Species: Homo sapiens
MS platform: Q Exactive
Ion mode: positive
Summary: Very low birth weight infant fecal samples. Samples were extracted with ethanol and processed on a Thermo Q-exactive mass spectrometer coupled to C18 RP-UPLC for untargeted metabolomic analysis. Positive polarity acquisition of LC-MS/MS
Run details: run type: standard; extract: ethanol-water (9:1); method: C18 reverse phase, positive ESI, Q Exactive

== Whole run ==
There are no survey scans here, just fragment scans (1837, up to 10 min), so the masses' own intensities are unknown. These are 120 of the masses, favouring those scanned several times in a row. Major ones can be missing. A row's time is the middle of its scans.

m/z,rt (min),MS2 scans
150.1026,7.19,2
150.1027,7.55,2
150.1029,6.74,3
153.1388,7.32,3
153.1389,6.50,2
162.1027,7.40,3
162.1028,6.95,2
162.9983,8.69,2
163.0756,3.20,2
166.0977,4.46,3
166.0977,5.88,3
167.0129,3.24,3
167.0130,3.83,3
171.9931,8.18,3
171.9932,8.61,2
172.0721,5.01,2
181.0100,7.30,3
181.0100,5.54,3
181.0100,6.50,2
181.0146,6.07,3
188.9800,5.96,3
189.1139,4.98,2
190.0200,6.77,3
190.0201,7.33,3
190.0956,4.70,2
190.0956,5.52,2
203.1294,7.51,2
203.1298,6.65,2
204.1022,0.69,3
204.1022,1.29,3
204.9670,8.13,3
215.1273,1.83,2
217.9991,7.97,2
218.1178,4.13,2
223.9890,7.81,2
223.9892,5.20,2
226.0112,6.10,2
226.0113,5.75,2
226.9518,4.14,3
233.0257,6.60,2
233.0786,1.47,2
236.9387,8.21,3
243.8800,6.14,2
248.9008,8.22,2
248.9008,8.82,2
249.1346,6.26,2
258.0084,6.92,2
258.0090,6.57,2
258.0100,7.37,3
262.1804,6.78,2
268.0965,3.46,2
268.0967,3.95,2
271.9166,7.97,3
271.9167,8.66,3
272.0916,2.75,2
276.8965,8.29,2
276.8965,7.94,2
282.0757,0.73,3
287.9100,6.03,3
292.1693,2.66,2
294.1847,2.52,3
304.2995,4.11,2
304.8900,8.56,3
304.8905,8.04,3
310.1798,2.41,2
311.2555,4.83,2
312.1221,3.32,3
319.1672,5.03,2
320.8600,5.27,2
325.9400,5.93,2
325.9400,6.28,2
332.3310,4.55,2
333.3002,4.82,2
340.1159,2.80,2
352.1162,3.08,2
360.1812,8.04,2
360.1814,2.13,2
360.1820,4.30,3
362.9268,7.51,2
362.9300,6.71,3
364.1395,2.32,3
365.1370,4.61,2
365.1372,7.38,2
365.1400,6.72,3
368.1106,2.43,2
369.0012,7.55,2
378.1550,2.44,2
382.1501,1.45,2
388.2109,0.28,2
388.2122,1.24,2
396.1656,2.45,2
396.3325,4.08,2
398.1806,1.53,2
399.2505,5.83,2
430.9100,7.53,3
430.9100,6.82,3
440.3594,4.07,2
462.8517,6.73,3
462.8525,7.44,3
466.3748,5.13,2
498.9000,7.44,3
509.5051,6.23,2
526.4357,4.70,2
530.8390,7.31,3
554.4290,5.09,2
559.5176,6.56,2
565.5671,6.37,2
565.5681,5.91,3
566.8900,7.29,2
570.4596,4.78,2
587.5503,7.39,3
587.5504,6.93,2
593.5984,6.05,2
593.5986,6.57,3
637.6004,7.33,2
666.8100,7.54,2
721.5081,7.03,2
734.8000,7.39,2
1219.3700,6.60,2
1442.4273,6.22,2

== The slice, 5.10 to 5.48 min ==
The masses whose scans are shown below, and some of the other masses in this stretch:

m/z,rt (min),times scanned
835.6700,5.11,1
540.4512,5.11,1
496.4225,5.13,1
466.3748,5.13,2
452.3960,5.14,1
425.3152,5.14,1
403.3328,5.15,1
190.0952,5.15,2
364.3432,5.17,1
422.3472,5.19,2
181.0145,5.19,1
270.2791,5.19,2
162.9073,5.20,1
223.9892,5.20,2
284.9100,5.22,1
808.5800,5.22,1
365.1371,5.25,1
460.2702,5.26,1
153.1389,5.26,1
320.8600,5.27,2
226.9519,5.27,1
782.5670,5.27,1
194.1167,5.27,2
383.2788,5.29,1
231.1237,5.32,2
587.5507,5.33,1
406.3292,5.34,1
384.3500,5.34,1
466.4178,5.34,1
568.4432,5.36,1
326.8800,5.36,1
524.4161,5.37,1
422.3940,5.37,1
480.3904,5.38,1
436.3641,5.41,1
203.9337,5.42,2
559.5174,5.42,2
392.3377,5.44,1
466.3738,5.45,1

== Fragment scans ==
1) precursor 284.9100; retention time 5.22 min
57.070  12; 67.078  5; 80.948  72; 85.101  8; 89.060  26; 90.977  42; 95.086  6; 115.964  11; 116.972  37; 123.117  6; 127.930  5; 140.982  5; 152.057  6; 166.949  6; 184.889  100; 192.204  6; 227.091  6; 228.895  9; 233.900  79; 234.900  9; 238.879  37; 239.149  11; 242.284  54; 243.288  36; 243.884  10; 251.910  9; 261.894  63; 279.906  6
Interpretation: Reads as inorganic or metal-containing ion.

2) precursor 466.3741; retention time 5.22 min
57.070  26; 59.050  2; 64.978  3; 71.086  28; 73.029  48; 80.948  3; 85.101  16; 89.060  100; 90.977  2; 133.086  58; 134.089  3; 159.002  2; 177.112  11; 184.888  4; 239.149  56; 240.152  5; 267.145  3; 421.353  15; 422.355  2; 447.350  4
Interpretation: Likely formula C24H48O7 ([M+NH4]+, ion C24H52NO7+). This scan alone may not settle the call.
Peak formulas, by exact mass: m/z 57.070 C4H9+ | m/z 71.086 C5H11+ | m/z 73.029 C3H5O2+ | m/z 85.101 C6H13+ | m/z 239.149 C10H23O6+ | m/z 421.353 C23H49O6+ (CH3NO lost)
Candidates for C24H48O7 [M+NH4]+, with the chance of each: CCCCCCCCCCCCCC(=O)OCCOCCOCCOCCOCCO (0.31) | something else (0.69)

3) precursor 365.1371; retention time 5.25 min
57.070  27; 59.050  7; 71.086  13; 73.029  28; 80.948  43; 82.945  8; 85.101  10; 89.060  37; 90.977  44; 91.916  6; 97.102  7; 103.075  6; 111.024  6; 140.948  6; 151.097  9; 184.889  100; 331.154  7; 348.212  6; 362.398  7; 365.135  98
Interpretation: Best ion formula, uncertain: C20H22NaO5+. This ion alone may not settle the call.

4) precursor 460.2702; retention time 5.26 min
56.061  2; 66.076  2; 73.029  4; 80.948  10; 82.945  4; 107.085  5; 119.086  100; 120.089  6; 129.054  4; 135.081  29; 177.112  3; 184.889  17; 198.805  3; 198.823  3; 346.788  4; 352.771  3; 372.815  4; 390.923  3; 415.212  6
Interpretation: Best ion formula, uncertain: C26H38NO6+. This scan alone may not settle the call.
Peak formulas, by exact mass: m/z 107.085 C8H11+ | m/z 119.086 C9H11+ | m/z 135.081 C9H11O+ | m/z 415.212 C24H31O6+ (C2H7N lost)

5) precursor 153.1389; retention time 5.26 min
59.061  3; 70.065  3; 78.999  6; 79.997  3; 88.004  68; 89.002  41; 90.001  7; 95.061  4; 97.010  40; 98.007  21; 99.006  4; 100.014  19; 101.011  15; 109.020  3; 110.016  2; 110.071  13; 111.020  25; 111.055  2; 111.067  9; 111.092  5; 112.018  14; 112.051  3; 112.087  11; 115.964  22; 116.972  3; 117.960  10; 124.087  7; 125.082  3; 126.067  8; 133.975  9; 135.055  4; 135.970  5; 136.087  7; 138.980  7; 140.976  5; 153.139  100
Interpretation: Best ion formula, uncertain: C9H17N2+. This ion alone may not settle the call. Some main peaks are unassigned, so the spectrum may be mixed.

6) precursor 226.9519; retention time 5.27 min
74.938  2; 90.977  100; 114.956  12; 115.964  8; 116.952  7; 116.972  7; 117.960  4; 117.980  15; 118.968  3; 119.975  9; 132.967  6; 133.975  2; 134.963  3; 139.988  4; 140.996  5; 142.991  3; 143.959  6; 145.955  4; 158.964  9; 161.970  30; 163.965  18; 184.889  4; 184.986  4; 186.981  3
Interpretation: Reads as salt cluster ion.

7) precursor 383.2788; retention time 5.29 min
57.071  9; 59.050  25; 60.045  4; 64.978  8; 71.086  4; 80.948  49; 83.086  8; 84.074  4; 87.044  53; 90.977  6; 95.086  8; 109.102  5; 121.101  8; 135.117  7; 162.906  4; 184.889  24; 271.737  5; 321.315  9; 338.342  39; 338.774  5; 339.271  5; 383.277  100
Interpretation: Best ion formula, uncertain: C20H40NaO5+. This ion alone may not settle the call.

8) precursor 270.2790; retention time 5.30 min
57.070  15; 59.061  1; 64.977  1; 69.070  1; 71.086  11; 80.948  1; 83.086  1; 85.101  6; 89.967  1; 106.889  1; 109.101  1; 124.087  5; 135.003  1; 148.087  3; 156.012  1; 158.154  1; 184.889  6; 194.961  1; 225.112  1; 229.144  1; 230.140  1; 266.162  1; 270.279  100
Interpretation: Best ion formula, uncertain: C17H36NO+.
Peak formulas, by exact mass: m/z 57.070 C4H9+ | m/z 69.070 C5H9+ | m/z 71.086 C5H11+ | m/z 83.086 C6H11+ | m/z 85.101 C6H13+ | m/z 109.101 C8H13+ | m/z 158.154 C9H20NO+ | m/z 270.279 C17H36NO+ (precursor)

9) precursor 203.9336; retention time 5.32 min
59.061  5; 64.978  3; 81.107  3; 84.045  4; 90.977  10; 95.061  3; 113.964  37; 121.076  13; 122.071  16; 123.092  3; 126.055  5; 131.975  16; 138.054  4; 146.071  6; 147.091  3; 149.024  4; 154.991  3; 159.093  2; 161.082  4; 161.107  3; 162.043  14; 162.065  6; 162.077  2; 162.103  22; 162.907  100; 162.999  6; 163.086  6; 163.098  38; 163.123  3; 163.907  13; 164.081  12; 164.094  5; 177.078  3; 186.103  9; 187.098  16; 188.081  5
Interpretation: Reads as inorganic or metal-containing ion. This scan alone may not settle the call.

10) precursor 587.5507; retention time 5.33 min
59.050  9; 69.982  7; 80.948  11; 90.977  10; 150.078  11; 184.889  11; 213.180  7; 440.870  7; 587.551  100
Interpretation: Reads as inorganic or metal-containing ion. This scan alone may not settle the call.

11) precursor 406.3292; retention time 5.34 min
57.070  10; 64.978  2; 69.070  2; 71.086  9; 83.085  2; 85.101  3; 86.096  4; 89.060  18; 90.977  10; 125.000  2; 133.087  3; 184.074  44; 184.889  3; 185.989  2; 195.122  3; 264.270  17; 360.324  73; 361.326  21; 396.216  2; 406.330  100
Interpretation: Neutral losses: CH2O2 to 360.324. By mass alone: 89.060 C4H9O2+, 86.096 C5H12N+, 71.086 C5H11+, 57.070 C4H9+. Possible markers: 89.060 (polyethylene glycol unit). No formula scored well. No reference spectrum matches.

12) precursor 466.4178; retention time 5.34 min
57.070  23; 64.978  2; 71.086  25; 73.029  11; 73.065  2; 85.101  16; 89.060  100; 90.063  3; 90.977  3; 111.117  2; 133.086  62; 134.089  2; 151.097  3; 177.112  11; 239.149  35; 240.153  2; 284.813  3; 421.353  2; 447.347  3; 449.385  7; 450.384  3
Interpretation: By mass alone: 89.060 C4H9O2+, 85.101 C6H13+, 73.029 C3H5O2+, 71.086 C5H11+, 57.070 C4H9+. Possible markers: 89.060 (polyethylene glycol unit). No formula scored well. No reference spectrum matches.

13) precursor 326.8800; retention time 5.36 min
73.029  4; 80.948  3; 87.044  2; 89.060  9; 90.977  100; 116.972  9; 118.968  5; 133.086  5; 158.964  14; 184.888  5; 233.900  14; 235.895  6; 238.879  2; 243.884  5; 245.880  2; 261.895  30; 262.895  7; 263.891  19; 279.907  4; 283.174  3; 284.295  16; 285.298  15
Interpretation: Reads as inorganic or metal-containing ion.

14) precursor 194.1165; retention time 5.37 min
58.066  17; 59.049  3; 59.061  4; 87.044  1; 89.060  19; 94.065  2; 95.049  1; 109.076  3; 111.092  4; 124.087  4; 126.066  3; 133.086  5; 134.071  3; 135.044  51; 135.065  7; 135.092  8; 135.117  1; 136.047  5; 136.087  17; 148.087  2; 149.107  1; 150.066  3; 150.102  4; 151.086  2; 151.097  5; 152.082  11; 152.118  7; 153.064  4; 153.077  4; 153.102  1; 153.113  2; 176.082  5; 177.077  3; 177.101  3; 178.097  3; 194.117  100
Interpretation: Likely formula C11H15NO2 ([M+H]+, ion C11H16NO2+). This scan alone may not settle the call.
Peak formulas, by exact mass: m/z 58.066 C3H8N+ | m/z 59.049 C3H7O+ | m/z 94.065 C6H8N+ | m/z 135.044 C8H7O2+ (C3H9N lost) | m/z 194.117 C11H16NO2+ (precursor)

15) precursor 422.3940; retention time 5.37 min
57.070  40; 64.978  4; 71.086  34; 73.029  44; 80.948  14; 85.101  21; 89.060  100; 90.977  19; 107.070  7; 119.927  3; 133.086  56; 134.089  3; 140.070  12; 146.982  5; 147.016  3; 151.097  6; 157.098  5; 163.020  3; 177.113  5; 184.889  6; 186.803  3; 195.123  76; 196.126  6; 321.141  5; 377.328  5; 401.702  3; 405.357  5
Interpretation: By mass alone: 107.070 C4H11O3+, 89.060 C4H9O2+, 85.101 C6H13+, 73.029 C3H5O2+, 71.086 C5H11+, 57.070 C4H9+. Possible markers: 89.060 (polyethylene glycol unit). No formula scored well. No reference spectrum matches.

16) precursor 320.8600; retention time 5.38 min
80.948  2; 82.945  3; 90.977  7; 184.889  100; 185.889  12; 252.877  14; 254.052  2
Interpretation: Reads as inorganic or metal-containing ion.

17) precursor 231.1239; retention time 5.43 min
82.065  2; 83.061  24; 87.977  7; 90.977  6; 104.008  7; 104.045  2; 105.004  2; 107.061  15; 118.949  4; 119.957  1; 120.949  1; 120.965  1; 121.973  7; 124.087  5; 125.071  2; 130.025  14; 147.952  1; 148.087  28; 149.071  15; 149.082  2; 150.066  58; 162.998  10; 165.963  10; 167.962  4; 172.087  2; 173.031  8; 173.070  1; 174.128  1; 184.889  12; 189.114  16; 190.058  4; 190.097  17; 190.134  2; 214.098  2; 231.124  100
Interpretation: Likely formula C12H14N4O ([M+H]+, ion C12H15N4O+). This scan alone may not settle the call.
Peak formulas, by exact mass: m/z 83.061 C4H7N2+ | m/z 107.061 C6H7N2+ | m/z 124.087 C6H10N3+ | m/z 148.087 C8H10N3+ (C4H5NO lost) | m/z 149.071 C8H9N2O+ (C4H6N2 lost) | m/z 149.082 C7H9N4+ (C5H6O lost) | m/z 150.066 C7H8N3O+ (C5H7N lost) | m/z 189.114 C10H13N4+ (C2H2O lost) | m/z 190.097 C10H12N3O+ (C2H3N lost) | m/z 231.124 C12H15N4O+ (precursor)

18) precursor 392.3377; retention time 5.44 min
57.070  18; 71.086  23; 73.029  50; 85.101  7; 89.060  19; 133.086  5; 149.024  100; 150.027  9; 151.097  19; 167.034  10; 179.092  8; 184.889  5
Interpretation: Likely formula C21H42O5 ([M+NH4]+, ion C21H46NO5+).
Peak formulas, by exact mass: m/z 57.070 C4H9+ | m/z 71.086 C5H11+ | m/z 73.029 C3H5O2+ | m/z 85.101 C6H13+ | m/z 151.097 C6H15O4+ | m/z 179.092 C7H15O5+
Candidates for C21H42O5 [M+NH4]+, with the chance of each: CCCCCCCCCCCCCCOCCOCCOCCOC=O (in silico) (0.19) | something else (0.81)

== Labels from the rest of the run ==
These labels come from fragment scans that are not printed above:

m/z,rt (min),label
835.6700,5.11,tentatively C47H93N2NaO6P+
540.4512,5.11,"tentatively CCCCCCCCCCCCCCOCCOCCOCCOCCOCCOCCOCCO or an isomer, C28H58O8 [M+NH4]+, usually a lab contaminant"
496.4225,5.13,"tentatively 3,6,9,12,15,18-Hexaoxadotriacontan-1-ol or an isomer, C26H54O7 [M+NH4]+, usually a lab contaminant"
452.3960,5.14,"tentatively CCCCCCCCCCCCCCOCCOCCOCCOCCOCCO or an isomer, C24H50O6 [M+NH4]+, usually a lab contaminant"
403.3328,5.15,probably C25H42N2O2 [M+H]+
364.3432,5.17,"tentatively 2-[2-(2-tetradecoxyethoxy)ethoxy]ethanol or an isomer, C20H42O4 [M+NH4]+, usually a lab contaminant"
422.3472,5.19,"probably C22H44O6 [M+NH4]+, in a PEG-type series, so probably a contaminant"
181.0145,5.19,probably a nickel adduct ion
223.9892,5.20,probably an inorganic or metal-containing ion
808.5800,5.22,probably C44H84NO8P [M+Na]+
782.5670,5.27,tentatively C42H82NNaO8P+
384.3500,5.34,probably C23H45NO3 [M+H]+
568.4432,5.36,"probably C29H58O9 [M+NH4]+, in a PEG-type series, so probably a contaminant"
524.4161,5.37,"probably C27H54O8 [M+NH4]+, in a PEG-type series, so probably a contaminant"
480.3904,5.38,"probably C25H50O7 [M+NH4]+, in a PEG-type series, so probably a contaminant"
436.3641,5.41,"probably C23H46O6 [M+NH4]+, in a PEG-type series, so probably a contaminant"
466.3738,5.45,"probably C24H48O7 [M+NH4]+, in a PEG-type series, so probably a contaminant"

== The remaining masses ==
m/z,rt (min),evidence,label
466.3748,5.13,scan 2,"probably C24H48O7 [M+NH4]+, in a PEG-type series, so probably a contaminant"
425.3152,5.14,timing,probably [M+Na]+ of the molecule that gives 403.3328 (C25H42N2O2)
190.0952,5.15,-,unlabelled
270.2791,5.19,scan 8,tentatively C17H36NO+
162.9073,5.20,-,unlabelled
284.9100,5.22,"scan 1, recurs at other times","probably an inorganic or metal-containing ion (perhaps background, or a peak's tail)"
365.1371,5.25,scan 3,tentatively C20H22NaO5+
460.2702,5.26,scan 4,tentatively C26H38NO6+
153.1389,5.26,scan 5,tentatively C9H17N2+ (the spectrum may be mixed)
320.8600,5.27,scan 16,probably an inorganic or metal-containing ion
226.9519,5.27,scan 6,probably a salt cluster ion
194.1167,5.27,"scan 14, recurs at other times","probably C11H15NO2 [M+H]+ (perhaps background, or a peak's tail)"
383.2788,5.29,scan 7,tentatively C20H40NaO5+
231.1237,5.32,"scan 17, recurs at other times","probably C12H14N4O [M+H]+ (perhaps background, or a peak's tail)"
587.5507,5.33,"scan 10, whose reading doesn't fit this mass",unlabelled
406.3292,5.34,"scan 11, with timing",probably [M+Na]+ of the molecule that gives 384.3500 (C23H45NO3)
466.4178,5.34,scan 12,unlabelled
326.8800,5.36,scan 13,probably an inorganic or metal-containing ion
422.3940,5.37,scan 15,unlabelled
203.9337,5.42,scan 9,probably an inorganic or metal-containing ion
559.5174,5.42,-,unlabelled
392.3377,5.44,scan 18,"probably C21H42O5 [M+NH4]+, in a PEG-type series, so probably a contaminant"

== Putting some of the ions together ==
- At 5.15 min, 2 masses probably come from one molecule, C25H42N2O2: 403.3328 [M+H]+ and 425.3152 [M+Na]+.
- At 5.34 min, 2 masses probably come from one molecule, C23H45NO3: 384.3500 [M+H]+ and 406.3292 [M+Na]+.